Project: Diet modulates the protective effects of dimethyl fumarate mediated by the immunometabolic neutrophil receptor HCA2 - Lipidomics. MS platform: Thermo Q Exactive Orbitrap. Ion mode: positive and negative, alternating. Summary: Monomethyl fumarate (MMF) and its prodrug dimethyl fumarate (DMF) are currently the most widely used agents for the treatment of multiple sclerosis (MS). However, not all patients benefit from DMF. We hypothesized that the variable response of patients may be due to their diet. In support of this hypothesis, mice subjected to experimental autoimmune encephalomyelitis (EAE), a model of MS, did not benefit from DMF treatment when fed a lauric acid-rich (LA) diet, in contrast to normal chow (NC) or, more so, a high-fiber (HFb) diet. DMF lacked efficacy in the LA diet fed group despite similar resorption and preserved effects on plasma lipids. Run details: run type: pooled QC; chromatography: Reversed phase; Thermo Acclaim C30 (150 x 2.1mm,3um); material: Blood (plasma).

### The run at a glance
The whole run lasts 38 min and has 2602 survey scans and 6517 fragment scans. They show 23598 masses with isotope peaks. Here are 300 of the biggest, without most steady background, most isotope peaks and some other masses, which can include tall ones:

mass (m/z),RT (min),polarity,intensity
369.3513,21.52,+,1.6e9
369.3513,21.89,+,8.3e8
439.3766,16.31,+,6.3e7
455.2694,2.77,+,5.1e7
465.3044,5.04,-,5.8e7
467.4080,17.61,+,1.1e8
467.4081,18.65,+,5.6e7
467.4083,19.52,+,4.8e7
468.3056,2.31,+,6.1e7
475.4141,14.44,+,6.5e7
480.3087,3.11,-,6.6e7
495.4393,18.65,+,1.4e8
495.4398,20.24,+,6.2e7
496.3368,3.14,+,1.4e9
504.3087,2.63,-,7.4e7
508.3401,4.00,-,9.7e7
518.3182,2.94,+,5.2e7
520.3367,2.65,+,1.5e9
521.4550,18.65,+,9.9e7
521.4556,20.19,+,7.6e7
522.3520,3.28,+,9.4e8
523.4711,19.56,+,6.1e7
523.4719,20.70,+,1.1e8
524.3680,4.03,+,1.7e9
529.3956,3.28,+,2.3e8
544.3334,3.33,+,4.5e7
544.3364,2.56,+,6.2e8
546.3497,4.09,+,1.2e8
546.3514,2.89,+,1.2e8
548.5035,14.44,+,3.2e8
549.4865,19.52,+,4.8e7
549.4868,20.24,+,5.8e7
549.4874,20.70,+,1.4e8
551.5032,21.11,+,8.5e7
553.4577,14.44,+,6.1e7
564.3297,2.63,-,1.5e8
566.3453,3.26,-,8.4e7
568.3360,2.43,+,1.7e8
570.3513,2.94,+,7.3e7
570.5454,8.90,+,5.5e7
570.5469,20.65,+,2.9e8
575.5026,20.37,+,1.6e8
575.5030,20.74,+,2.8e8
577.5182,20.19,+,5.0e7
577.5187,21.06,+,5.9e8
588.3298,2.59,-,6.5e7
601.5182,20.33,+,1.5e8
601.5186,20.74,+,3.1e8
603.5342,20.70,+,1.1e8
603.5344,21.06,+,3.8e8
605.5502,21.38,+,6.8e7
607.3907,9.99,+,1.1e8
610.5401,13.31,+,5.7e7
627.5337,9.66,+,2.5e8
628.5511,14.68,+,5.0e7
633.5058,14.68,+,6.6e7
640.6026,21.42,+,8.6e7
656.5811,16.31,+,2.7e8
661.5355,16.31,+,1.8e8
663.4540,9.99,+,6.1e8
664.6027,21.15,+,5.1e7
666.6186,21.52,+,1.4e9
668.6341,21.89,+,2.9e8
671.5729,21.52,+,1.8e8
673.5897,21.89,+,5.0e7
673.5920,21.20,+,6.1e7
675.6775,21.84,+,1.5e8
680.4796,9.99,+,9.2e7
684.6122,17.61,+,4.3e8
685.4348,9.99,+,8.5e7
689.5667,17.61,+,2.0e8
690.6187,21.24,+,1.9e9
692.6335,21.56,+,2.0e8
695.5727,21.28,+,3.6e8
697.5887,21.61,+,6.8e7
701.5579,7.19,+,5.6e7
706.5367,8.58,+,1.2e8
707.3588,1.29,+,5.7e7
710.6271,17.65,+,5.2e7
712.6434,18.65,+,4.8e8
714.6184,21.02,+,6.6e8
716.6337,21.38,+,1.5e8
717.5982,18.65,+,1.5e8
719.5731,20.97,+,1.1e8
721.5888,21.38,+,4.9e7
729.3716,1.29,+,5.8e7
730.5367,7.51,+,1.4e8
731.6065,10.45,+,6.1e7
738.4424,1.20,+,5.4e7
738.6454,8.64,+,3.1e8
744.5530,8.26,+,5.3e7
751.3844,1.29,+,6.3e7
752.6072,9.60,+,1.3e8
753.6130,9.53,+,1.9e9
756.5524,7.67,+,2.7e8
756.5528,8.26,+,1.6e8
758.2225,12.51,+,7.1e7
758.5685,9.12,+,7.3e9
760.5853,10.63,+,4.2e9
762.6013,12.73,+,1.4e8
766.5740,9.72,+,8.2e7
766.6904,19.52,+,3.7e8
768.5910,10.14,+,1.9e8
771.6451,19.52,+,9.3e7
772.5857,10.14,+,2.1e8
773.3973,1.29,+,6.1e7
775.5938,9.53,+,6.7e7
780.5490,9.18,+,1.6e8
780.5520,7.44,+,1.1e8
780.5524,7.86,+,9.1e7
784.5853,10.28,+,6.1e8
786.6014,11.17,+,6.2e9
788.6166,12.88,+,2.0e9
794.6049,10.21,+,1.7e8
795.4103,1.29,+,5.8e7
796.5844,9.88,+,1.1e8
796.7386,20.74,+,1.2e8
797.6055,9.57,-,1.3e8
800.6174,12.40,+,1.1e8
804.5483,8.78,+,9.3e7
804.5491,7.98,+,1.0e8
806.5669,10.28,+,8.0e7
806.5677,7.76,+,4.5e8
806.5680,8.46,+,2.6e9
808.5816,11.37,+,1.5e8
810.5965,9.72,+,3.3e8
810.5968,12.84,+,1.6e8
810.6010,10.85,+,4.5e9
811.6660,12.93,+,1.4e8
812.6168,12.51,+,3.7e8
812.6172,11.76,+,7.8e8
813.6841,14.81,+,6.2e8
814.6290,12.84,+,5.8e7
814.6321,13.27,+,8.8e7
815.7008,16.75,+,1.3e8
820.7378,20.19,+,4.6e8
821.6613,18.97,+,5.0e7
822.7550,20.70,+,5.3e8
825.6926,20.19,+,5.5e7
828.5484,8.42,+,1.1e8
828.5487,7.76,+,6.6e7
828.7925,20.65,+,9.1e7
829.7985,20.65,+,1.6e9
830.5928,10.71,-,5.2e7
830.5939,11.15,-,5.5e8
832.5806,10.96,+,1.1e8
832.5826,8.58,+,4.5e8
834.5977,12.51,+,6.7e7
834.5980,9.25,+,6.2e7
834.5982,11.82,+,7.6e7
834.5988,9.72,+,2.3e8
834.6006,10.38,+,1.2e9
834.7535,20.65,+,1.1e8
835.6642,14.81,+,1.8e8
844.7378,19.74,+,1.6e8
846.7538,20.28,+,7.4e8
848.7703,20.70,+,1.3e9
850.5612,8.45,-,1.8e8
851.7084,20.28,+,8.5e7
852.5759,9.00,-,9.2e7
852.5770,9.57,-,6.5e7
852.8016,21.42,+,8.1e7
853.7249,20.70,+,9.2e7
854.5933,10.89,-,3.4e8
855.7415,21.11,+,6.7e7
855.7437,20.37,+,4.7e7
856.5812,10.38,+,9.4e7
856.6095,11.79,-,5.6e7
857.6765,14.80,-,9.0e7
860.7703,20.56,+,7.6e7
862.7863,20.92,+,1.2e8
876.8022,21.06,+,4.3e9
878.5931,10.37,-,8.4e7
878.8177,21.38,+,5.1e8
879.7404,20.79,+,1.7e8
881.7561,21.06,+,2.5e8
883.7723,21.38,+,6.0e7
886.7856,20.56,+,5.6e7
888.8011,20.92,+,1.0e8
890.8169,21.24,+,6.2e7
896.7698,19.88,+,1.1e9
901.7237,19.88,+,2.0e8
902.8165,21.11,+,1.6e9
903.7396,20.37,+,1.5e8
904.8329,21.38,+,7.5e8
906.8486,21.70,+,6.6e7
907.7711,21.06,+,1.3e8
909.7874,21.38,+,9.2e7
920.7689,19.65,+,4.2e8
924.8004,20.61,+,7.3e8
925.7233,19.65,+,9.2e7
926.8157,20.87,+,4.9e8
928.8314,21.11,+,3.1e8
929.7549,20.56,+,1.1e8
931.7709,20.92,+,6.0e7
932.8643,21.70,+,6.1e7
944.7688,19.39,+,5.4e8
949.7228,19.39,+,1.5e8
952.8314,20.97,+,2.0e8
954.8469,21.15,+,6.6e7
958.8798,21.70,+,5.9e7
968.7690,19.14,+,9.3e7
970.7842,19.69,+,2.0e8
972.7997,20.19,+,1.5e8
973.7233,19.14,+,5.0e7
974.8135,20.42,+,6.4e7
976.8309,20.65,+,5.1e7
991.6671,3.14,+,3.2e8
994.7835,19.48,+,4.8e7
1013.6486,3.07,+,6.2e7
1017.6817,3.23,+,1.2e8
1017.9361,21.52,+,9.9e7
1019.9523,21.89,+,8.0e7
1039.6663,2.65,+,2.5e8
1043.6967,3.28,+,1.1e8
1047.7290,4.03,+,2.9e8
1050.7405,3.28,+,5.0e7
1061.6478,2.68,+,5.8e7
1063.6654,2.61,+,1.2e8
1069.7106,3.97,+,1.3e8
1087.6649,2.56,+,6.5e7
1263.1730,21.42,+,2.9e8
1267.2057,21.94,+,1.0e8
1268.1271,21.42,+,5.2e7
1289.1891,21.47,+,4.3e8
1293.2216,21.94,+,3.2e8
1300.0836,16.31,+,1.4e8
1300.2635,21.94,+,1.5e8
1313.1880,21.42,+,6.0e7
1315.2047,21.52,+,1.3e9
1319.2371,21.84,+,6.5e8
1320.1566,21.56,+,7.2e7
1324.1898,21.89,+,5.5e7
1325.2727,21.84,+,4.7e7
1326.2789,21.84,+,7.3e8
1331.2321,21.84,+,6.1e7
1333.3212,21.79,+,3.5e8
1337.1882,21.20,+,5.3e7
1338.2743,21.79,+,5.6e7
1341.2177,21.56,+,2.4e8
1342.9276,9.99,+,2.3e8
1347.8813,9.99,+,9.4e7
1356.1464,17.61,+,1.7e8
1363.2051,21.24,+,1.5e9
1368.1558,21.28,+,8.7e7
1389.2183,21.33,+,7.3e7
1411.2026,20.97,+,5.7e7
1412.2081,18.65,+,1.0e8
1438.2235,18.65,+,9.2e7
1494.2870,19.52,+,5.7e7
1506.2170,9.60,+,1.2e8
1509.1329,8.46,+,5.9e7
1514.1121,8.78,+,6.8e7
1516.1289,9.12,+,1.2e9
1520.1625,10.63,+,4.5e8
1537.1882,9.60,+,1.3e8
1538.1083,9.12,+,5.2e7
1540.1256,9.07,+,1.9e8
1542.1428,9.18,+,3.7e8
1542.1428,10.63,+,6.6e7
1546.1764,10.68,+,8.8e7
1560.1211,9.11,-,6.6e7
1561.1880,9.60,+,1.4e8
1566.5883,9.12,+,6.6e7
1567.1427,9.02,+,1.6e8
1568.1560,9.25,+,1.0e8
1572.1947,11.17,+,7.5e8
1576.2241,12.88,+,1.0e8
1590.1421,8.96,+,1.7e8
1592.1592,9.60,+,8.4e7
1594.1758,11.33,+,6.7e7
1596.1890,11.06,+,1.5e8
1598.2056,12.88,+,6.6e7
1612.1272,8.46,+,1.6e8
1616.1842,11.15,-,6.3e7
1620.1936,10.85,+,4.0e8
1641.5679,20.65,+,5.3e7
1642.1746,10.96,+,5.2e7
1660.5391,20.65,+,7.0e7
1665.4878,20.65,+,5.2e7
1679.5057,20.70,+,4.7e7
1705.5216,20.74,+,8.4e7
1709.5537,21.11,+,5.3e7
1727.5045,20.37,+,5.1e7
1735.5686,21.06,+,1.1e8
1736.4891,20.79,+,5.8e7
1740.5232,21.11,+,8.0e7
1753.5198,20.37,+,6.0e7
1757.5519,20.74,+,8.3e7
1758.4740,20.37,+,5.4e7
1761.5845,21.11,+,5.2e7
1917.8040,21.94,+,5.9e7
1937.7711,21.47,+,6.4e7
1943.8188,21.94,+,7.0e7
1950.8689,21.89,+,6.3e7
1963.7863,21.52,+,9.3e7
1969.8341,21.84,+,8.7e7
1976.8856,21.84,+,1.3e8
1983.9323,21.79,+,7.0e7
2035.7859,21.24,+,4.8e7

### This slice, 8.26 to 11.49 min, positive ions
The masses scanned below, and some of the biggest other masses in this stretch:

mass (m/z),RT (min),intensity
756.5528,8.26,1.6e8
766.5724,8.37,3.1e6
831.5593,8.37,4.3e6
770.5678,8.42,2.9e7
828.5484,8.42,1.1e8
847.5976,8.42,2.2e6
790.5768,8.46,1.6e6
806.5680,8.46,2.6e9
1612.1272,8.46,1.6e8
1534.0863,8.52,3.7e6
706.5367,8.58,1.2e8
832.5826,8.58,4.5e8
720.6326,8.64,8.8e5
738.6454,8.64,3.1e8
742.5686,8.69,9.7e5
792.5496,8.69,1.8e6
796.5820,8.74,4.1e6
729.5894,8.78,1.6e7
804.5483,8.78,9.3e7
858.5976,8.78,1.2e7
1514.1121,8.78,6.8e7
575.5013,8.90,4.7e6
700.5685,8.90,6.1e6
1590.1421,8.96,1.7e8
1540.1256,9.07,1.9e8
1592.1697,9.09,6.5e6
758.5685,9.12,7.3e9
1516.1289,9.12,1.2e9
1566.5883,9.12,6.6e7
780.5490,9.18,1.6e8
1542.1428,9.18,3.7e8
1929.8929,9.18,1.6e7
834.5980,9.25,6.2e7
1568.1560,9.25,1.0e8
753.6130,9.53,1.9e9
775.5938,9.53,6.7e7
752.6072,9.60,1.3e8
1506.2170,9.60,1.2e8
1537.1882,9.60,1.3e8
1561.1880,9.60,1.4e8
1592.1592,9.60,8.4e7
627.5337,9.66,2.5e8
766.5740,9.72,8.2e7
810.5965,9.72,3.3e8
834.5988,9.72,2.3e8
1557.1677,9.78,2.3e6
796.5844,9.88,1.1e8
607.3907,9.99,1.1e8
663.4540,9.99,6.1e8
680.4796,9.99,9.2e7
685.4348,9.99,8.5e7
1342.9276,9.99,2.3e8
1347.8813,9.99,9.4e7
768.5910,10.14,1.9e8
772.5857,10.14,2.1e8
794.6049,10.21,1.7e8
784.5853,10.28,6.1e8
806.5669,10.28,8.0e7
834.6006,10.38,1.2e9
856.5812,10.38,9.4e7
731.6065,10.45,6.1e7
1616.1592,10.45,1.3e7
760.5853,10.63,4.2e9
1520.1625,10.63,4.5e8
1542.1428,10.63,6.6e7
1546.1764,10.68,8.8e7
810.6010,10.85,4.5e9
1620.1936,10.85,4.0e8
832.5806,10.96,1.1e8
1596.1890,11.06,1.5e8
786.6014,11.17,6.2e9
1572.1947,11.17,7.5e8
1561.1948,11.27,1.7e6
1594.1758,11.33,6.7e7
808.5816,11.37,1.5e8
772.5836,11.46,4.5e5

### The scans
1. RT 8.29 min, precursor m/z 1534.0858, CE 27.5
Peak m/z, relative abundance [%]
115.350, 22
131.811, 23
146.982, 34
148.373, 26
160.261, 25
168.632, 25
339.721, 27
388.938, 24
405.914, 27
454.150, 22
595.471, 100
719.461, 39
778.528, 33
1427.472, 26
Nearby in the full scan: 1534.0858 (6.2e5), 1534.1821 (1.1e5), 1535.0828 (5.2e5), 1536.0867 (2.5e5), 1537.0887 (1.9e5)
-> Tentative composition C84H156N2NaO16P2+. Another ion of the same compound would help confirm this. Much of the strong signal is not assigned to this ion.

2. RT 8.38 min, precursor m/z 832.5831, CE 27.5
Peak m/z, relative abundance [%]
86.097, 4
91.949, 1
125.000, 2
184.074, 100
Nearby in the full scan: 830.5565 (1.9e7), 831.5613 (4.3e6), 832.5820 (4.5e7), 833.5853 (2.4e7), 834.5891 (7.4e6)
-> C48H83NO8P+; most likely C48H82NO8P as [M+H]+. No structure assigned. (p = 1.00).
Peak assignments:
- m/z 86.097 C5H12N+
- m/z 184.074 C5H15NO4P+

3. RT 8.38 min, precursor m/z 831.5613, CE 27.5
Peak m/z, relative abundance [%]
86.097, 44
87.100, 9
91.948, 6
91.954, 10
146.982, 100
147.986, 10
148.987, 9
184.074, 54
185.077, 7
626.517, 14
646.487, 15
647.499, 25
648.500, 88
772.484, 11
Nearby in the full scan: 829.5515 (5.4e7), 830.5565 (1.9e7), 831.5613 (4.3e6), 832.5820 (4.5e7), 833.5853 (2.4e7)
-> The ion is C45H81N2NaO8P+. Another ion of the same compound would help confirm this. (p = 0.90).
Peak assignments:
- m/z 86.097 C5H12N+
- m/z 146.982 C2H5NaO4P+

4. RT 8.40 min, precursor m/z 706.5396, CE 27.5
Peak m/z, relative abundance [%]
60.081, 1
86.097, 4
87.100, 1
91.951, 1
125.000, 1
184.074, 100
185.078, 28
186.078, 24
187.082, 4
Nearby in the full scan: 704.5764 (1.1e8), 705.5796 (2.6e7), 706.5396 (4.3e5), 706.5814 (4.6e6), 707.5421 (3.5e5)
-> C38H77NO8P+; most likely C38H76NO8P as [M+H]+. No structure assigned. (p = 0.95). Likely class: Glycerophospholipids.
Peak assignments:
- m/z 184.074 C5H15NO4P+

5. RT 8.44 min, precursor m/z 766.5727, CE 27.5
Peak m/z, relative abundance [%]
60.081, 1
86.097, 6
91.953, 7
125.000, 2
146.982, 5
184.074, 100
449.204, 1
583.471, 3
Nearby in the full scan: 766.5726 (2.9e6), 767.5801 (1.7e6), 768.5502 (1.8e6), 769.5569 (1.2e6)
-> The ion is C44H81NO7P+. (p = 1.00). Likely class: Glycerophospholipids.
Peak assignments:
- m/z 86.097 C5H12N+
- m/z 184.074 C5H15NO4P+

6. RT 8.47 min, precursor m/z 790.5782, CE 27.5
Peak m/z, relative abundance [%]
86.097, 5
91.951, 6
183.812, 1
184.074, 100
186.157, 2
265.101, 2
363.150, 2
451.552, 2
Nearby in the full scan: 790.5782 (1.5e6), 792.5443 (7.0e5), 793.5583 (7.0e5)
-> Lipid: PC O-38:7 (C46H80NO7P, [M+H]+).
Peak assignments:
- m/z 86.097 C5H12N+
- m/z 184.074 C5H15NO4P+

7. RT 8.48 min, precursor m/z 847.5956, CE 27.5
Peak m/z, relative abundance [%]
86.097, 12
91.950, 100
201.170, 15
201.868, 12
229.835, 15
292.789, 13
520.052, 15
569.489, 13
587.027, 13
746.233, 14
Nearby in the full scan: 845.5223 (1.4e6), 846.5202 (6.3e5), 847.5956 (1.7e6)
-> Tentative composition C48H84N2O8P+. Another ion of the same compound would help confirm this. Much of the strong signal is not assigned to this ion.

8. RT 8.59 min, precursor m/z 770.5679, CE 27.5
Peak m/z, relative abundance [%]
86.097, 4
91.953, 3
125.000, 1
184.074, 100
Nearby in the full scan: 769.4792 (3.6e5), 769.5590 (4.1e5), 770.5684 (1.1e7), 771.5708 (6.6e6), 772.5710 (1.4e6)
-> The ion is C43H81NO8P+. (p = 0.99). Likely class: Glycerophospholipids.
Peak assignments:
- m/z 184.074 C5H15NO4P+

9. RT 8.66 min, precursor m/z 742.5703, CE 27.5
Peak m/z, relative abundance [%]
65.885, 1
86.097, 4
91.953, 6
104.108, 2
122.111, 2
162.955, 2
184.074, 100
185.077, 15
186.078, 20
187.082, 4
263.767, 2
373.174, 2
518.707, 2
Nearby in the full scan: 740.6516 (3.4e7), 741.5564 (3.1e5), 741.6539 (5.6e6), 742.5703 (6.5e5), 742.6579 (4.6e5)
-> Lipid: PC O-34:3 (C42H80NO7P, [M+H]+).
Peak assignments:
- m/z 86.097 C5H12N+
- m/z 184.074 C5H15NO4P+

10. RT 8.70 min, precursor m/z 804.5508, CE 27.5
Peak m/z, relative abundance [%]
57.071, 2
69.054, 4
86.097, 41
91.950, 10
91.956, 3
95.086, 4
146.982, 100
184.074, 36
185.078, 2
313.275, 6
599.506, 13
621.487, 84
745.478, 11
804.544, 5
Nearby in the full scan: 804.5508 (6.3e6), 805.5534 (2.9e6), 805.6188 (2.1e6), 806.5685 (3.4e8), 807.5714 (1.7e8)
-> C44H80NNaO8P+; most likely C44H80NO8P as [M+Na]+. No structure assigned. (p = 0.93). Likely class: Glycerophospholipids.
Peak assignments:
- m/z 86.097 C5H12N+
- m/z 146.982 C2H5NaO4P+
- m/z 313.275 C19H37O3+
- m/z 745.478 C41H71NaO8P+ loss of C3H9N

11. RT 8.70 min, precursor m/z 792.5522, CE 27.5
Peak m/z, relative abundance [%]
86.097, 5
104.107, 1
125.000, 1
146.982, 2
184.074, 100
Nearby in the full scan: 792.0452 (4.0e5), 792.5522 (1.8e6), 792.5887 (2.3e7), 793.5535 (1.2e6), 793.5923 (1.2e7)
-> Tentative composition C45H79NO8P+.
Peak assignments:
- m/z 86.097 C5H12N+
- m/z 184.074 C5H15NO4P+

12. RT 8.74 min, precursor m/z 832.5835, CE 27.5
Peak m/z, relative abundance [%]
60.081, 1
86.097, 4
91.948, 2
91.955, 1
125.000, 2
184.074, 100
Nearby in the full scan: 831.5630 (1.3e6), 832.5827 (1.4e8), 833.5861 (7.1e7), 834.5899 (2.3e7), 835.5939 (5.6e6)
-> [M+H]+ of PC 40:7, C48H82NO8P (rule-based lipid annotation).
Peak assignments:
- m/z 86.097 C5H12N+
- m/z 184.074 C5H15NO4P+

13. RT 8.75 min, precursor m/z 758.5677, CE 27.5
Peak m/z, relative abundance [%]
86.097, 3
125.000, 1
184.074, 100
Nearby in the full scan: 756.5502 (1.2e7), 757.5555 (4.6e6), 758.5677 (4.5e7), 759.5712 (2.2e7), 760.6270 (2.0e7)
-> [M+H]+ of PC 34:2, C42H80NO8P. (p = 0.99).
Peak assignments:
- m/z 184.074 C5H15NO4P+

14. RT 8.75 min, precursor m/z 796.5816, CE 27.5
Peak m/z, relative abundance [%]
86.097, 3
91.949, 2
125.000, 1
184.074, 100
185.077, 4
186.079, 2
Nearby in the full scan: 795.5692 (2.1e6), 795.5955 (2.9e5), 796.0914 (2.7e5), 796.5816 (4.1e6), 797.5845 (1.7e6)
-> The ion is C45H83NO8P+. (p = 1.00). Likely class: Glycerophospholipids.
Peak assignments:
- m/z 184.074 C5H15NO4P+

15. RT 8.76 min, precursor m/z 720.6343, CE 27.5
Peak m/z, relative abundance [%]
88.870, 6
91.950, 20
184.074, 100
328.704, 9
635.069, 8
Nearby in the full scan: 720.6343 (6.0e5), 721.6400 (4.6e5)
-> Candidate ion formulas, none certain: C45H83N3NaO2+, score 0.17.

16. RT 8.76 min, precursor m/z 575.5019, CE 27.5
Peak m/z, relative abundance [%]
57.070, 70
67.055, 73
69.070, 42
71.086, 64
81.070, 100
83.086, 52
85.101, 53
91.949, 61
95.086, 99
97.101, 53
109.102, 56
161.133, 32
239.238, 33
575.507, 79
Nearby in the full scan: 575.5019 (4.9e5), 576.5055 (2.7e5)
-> The ion is C37H67O4+. (p = 1.00).
Peak assignments:
- m/z 57.070 C4H9+
- m/z 67.055 C5H7+
- m/z 69.070 C5H9+
- m/z 71.086 C5H11+
- m/z 81.070 C6H9+
- m/z 83.086 C6H11+
- m/z 85.101 C6H13+
- m/z 95.086 C7H11+
- m/z 97.101 C7H13+
- m/z 109.102 C8H13+
- m/z 161.133 C12H17+
- m/z 239.238 C16H31O+
- m/z 575.507 C37H67O4+ (precursor)

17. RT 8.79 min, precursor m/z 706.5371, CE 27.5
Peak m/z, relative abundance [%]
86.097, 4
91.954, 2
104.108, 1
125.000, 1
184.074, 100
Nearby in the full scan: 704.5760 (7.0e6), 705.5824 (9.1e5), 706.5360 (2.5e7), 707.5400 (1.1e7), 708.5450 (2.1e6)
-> phosphatidylcholine; PC 30:0; C38H76NO8P; [M+H]+.
Peak assignments:
- m/z 184.074 C5H15NO4P+

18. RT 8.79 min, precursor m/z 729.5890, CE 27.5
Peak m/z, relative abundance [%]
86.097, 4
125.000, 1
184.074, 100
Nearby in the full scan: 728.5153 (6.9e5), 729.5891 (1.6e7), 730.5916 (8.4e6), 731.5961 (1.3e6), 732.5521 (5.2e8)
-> [M+H]+ of SM 36:2;O2, C41H81N2O6P. (p = 1.00).
Peak assignments:
- m/z 86.097 C5H12N+
- m/z 184.074 C5H15NO4P+

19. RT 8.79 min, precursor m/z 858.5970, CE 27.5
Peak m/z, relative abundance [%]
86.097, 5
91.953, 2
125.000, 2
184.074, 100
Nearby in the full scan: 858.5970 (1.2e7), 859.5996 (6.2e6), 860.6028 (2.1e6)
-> C50H85NO8P+; most likely C50H84NO8P as [M+H]+. No structure assigned. (p = 0.98). Likely class: Glycerophospholipids.
Peak assignments:
- m/z 86.097 C5H12N+
- m/z 184.074 C5H15NO4P+

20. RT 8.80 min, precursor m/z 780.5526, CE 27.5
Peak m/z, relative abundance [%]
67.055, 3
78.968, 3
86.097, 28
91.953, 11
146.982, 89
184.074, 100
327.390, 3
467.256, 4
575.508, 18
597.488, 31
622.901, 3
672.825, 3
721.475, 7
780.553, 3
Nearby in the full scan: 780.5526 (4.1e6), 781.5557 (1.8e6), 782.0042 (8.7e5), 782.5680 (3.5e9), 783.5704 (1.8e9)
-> Comes out with scan 13, and the two masses fit one molecule, C42H80NO8P, as [M+H]+ there and [M+Na]+ here. So this ion is probably C42H80NNaO8P+.
Peak assignments:
- m/z 86.097 C5H12N+
- m/z 146.982 C2H5NaO4P+
- m/z 467.256 C23H41NaO6P+
- m/z 721.475 C39H71NaO8P+ loss of C3H9N
- m/z 780.553 C42H80NNaO8P+ (precursor)

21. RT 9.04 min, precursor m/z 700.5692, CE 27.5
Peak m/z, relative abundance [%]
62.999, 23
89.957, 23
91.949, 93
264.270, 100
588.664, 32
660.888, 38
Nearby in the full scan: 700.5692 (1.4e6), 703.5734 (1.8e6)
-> Lipid: HexCer 18:1;O2/16:0 (C40H77NO8, [M+H]+). Double-bond positions are not determined.
Peak assignments:
- m/z 264.270 C18H34N+

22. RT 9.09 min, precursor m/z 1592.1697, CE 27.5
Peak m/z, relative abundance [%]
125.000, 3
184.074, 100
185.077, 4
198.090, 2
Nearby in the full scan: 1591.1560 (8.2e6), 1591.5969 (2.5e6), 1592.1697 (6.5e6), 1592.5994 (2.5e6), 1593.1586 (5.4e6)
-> Tentative composition C90H165N2O16P2+.
Peak assignments:
- m/z 184.074 C5H15NO4P+

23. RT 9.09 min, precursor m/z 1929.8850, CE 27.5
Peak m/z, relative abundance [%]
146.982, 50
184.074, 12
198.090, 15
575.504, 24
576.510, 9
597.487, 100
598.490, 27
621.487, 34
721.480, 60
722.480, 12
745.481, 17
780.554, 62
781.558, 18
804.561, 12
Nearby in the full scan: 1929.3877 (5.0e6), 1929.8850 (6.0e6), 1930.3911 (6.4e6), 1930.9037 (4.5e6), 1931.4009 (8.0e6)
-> Likely multiply charged ion. Another ion of the same compound would help confirm this. (p = 0.90)

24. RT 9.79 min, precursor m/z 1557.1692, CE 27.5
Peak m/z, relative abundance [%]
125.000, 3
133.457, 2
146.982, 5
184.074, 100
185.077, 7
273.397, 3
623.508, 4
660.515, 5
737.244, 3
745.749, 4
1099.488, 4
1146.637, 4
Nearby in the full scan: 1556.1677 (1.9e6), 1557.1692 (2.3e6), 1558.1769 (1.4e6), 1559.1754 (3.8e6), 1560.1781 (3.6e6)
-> Tentatively PE-NMe2(18:2(9Z,12Z)/18:1(9Z)), CCCCCC=CCC=CCCCCCCCC(=O)OCC(COP(=O)(O)OCCN(C)C)OC(=O)CCCCCCCC=CCCCCCCCC or a related isomer (C43H80NO8P, [2M+NH4]+). Another ion of the same compound would help confirm this. (p = 0.51).
Peak assignments:
- m/z 184.074 C5H15NO4P+

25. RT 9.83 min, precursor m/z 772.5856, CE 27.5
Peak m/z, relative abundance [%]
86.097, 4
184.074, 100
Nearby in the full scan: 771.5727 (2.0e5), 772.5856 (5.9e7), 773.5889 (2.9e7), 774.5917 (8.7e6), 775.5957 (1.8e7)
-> C43H83NO8P+; most likely C43H82NO8P as [M+H]+. No structure assigned. (p = 0.96). Likely class: Glycerophospholipids.
Peak assignments:
- m/z 184.074 C5H15NO4P+

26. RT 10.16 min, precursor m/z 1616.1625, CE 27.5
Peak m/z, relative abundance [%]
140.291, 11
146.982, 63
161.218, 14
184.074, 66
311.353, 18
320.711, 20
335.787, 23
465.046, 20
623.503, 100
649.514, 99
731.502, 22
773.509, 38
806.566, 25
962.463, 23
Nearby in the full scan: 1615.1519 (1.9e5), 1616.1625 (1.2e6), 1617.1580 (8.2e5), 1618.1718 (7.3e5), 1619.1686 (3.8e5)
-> Tentative composition C92H165N2O16P2+. Another ion of the same compound would help confirm this. Much of the strong signal is not assigned to this ion.

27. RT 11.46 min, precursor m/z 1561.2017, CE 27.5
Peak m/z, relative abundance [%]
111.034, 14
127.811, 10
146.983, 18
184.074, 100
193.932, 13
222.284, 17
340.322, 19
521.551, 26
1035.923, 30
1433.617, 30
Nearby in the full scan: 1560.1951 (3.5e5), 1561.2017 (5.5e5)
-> Tentative composition C86H168N3O16P2+. Another ion of the same compound would help confirm this. Much of the strong signal is not assigned to this ion.

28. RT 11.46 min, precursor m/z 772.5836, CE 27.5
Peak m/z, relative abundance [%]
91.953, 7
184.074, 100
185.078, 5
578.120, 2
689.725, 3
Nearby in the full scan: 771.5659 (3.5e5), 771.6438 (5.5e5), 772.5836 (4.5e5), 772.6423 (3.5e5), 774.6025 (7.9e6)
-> Tentative composition C43H83NO8P+. (p = 0.88). Likely class: Glycerophospholipids.
Peak assignments:
- m/z 184.074 C5H15NO4P+

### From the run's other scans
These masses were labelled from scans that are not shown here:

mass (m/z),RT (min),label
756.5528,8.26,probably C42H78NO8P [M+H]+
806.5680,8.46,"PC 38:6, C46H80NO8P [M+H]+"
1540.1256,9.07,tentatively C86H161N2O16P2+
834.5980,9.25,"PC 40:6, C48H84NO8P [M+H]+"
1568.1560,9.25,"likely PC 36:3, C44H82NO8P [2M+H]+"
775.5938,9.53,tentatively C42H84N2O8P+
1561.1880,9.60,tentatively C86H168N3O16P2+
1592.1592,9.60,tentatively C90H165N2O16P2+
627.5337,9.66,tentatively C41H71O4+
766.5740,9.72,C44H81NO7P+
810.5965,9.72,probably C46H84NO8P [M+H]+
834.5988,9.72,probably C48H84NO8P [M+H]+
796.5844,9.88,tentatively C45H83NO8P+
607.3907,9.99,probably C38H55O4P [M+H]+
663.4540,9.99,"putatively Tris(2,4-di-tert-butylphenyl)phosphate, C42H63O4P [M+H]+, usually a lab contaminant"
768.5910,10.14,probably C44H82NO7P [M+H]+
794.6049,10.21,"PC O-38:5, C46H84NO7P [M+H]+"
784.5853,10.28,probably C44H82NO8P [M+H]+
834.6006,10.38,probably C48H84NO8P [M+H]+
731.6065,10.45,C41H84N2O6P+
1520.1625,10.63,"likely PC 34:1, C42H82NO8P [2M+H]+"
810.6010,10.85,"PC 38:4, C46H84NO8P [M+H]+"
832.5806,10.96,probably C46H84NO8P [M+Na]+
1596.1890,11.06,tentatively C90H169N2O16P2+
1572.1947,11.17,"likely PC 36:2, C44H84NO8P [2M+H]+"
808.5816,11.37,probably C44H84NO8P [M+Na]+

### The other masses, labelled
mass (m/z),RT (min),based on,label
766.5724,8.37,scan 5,C44H81NO7P+
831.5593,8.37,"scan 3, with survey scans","probably an isotope peak of 828.5484, and not the ion that its scan alone suggests"
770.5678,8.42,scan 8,C43H81NO8P+
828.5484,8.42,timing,probably [M+Na]+ of the molecule that gives 806.5680 (PC 38:6)
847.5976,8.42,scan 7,tentatively C48H84N2O8P+ (the spectrum may be mixed)
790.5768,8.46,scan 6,"PC O-38:7, C46H80NO7P [M+H]+"
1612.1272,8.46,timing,probably [2M+H]+ of the molecule that gives 806.5680 (PC 38:6)
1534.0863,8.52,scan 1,tentatively C84H156N2NaO16P2+ (the spectrum may be mixed)
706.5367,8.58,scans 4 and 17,"PC 30:0, C38H76NO8P [M+H]+"
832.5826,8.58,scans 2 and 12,"PC 40:7, C48H82NO8P [M+H]+"
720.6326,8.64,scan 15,not assigned
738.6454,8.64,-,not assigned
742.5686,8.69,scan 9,"PC O-34:3, C42H80NO7P [M+H]+"
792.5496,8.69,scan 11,tentatively C45H79NO8P+
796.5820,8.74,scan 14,C45H83NO8P+
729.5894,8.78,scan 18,"SM 36:2;O2, C41H81N2O6P [M+H]+"
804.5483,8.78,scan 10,probably C44H80NO8P [M+Na]+
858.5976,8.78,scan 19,probably C50H84NO8P [M+H]+
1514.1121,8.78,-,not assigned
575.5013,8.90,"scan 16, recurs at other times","C37H67O4+ (perhaps background, or a peak's tail)"
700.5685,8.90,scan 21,"HexCer 18:1;O2/16:0, C40H77NO8 [M+H]+"
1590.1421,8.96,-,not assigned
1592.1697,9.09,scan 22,tentatively C90H165N2O16P2+
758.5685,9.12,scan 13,"PC 34:2, C42H80NO8P [M+H]+"
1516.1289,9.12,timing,probably [2M+H]+ of the molecule that gives 758.5685 (PC 34:2)
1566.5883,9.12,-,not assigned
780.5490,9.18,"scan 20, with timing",probably [M+Na]+ of the molecule that gives 758.5685 (PC 34:2)
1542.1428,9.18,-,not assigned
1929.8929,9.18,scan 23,probably a multiply charged ion
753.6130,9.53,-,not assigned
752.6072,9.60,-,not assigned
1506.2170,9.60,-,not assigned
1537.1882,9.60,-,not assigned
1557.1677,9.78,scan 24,"tentatively PE-NMe2(18:2(9Z,12Z)/18:1(9Z)) or an isomer, C43H80NO8P [2M+NH4]+"
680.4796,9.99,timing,"probably [M+NH4]+ of the molecule that gives 663.4540 (putatively Tris(2,4-di-tert-butylphenyl)phosphate), usually a lab contaminant"
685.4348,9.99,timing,"probably [M+Na]+ of the molecule that gives 663.4540 (putatively Tris(2,4-di-tert-butylphenyl)phosphate), usually a lab contaminant"
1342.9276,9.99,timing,"probably [2M+NH4]+ of the molecule that gives 663.4540 (putatively Tris(2,4-di-tert-butylphenyl)phosphate), usually a lab contaminant"
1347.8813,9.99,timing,"probably [2M+Na]+ of the molecule that gives 663.4540 (putatively Tris(2,4-di-tert-butylphenyl)phosphate), usually a lab contaminant"
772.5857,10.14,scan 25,probably C43H82NO8P [M+H]+
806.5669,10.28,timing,probably [M+Na]+ of the molecule that gives 784.5853 (C44H82NO8P)
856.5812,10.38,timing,probably [M+Na]+ of the molecule that gives 834.6006 (C48H84NO8P)
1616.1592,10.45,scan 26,tentatively C92H165N2O16P2+ (the spectrum may be mixed)
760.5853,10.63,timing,probably [M+H]+ of the molecule that gives 1520.1625 (likely PC 34:1)
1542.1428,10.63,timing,probably [2M+Na]+ of the molecule that gives 1520.1625 (likely PC 34:1)
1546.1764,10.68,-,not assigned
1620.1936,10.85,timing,probably [2M+H]+ of the molecule that gives 810.6010 (PC 38:4)
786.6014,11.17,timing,probably [M+H]+ of the molecule that gives 1572.1947 (likely PC 36:2)
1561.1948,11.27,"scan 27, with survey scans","probably an isotope peak of 1560.1947, and not the ion that its scan alone suggests"
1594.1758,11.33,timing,probably [2M+Na]+ of the molecule that gives 808.5816 (C44H84NO8P)
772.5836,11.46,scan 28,tentatively C43H83NO8P+

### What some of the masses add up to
- At 8.46 min, 3 masses probably come from one molecule, PC 38:6 (C46H80NO8P): 806.5680 [M+H]+, 828.5484 [M+Na]+ and 1612.1272 [2M+H]+.
- At 9.12 min, 3 masses probably come from one molecule, PC 34:2 (C42H80NO8P): 758.5685 [M+H]+, 780.5490 [M+Na]+ and 1516.1289 [2M+H]+.
- At 9.99 min, 5 masses probably come from one molecule, putatively Tris(2,4-di-tert-butylphenyl)phosphate (C42H63O4P), usually a lab contaminant: 663.4540 [M+H]+, 685.4348 [M+Na]+, 680.4796 [M+NH4]+, 1347.8813 [2M+Na]+ and 1342.9276 [2M+NH4]+.
- At 10.28 min, 2 masses probably come from one molecule, C44H82NO8P: 784.5853 [M+H]+ and 806.5669 [M+Na]+.
- At 10.38 min, 2 masses probably come from one molecule, C48H84NO8P: 834.6006 [M+H]+ and 856.5812 [M+Na]+.
- At 10.63 min, 3 masses probably come from one molecule, likely PC 34:1 (C42H82NO8P): 1520.1625 [2M+H]+, 760.5853 [M+H]+ and 1542.1428 [2M+Na]+.
- At 10.85 min, 2 masses probably come from one molecule, PC 38:4 (C46H84NO8P): 810.6010 [M+H]+ and 1620.1936 [2M+H]+.
- At 11.17 min, 2 masses probably come from one molecule, likely PC 36:2 (C44H84NO8P): 1572.1947 [2M+H]+ and 786.6014 [M+H]+.
- At 11.37 min, 2 masses probably come from one molecule, C44H84NO8P: 808.5816 [M+Na]+ and 1594.1758 [2M+Na]+.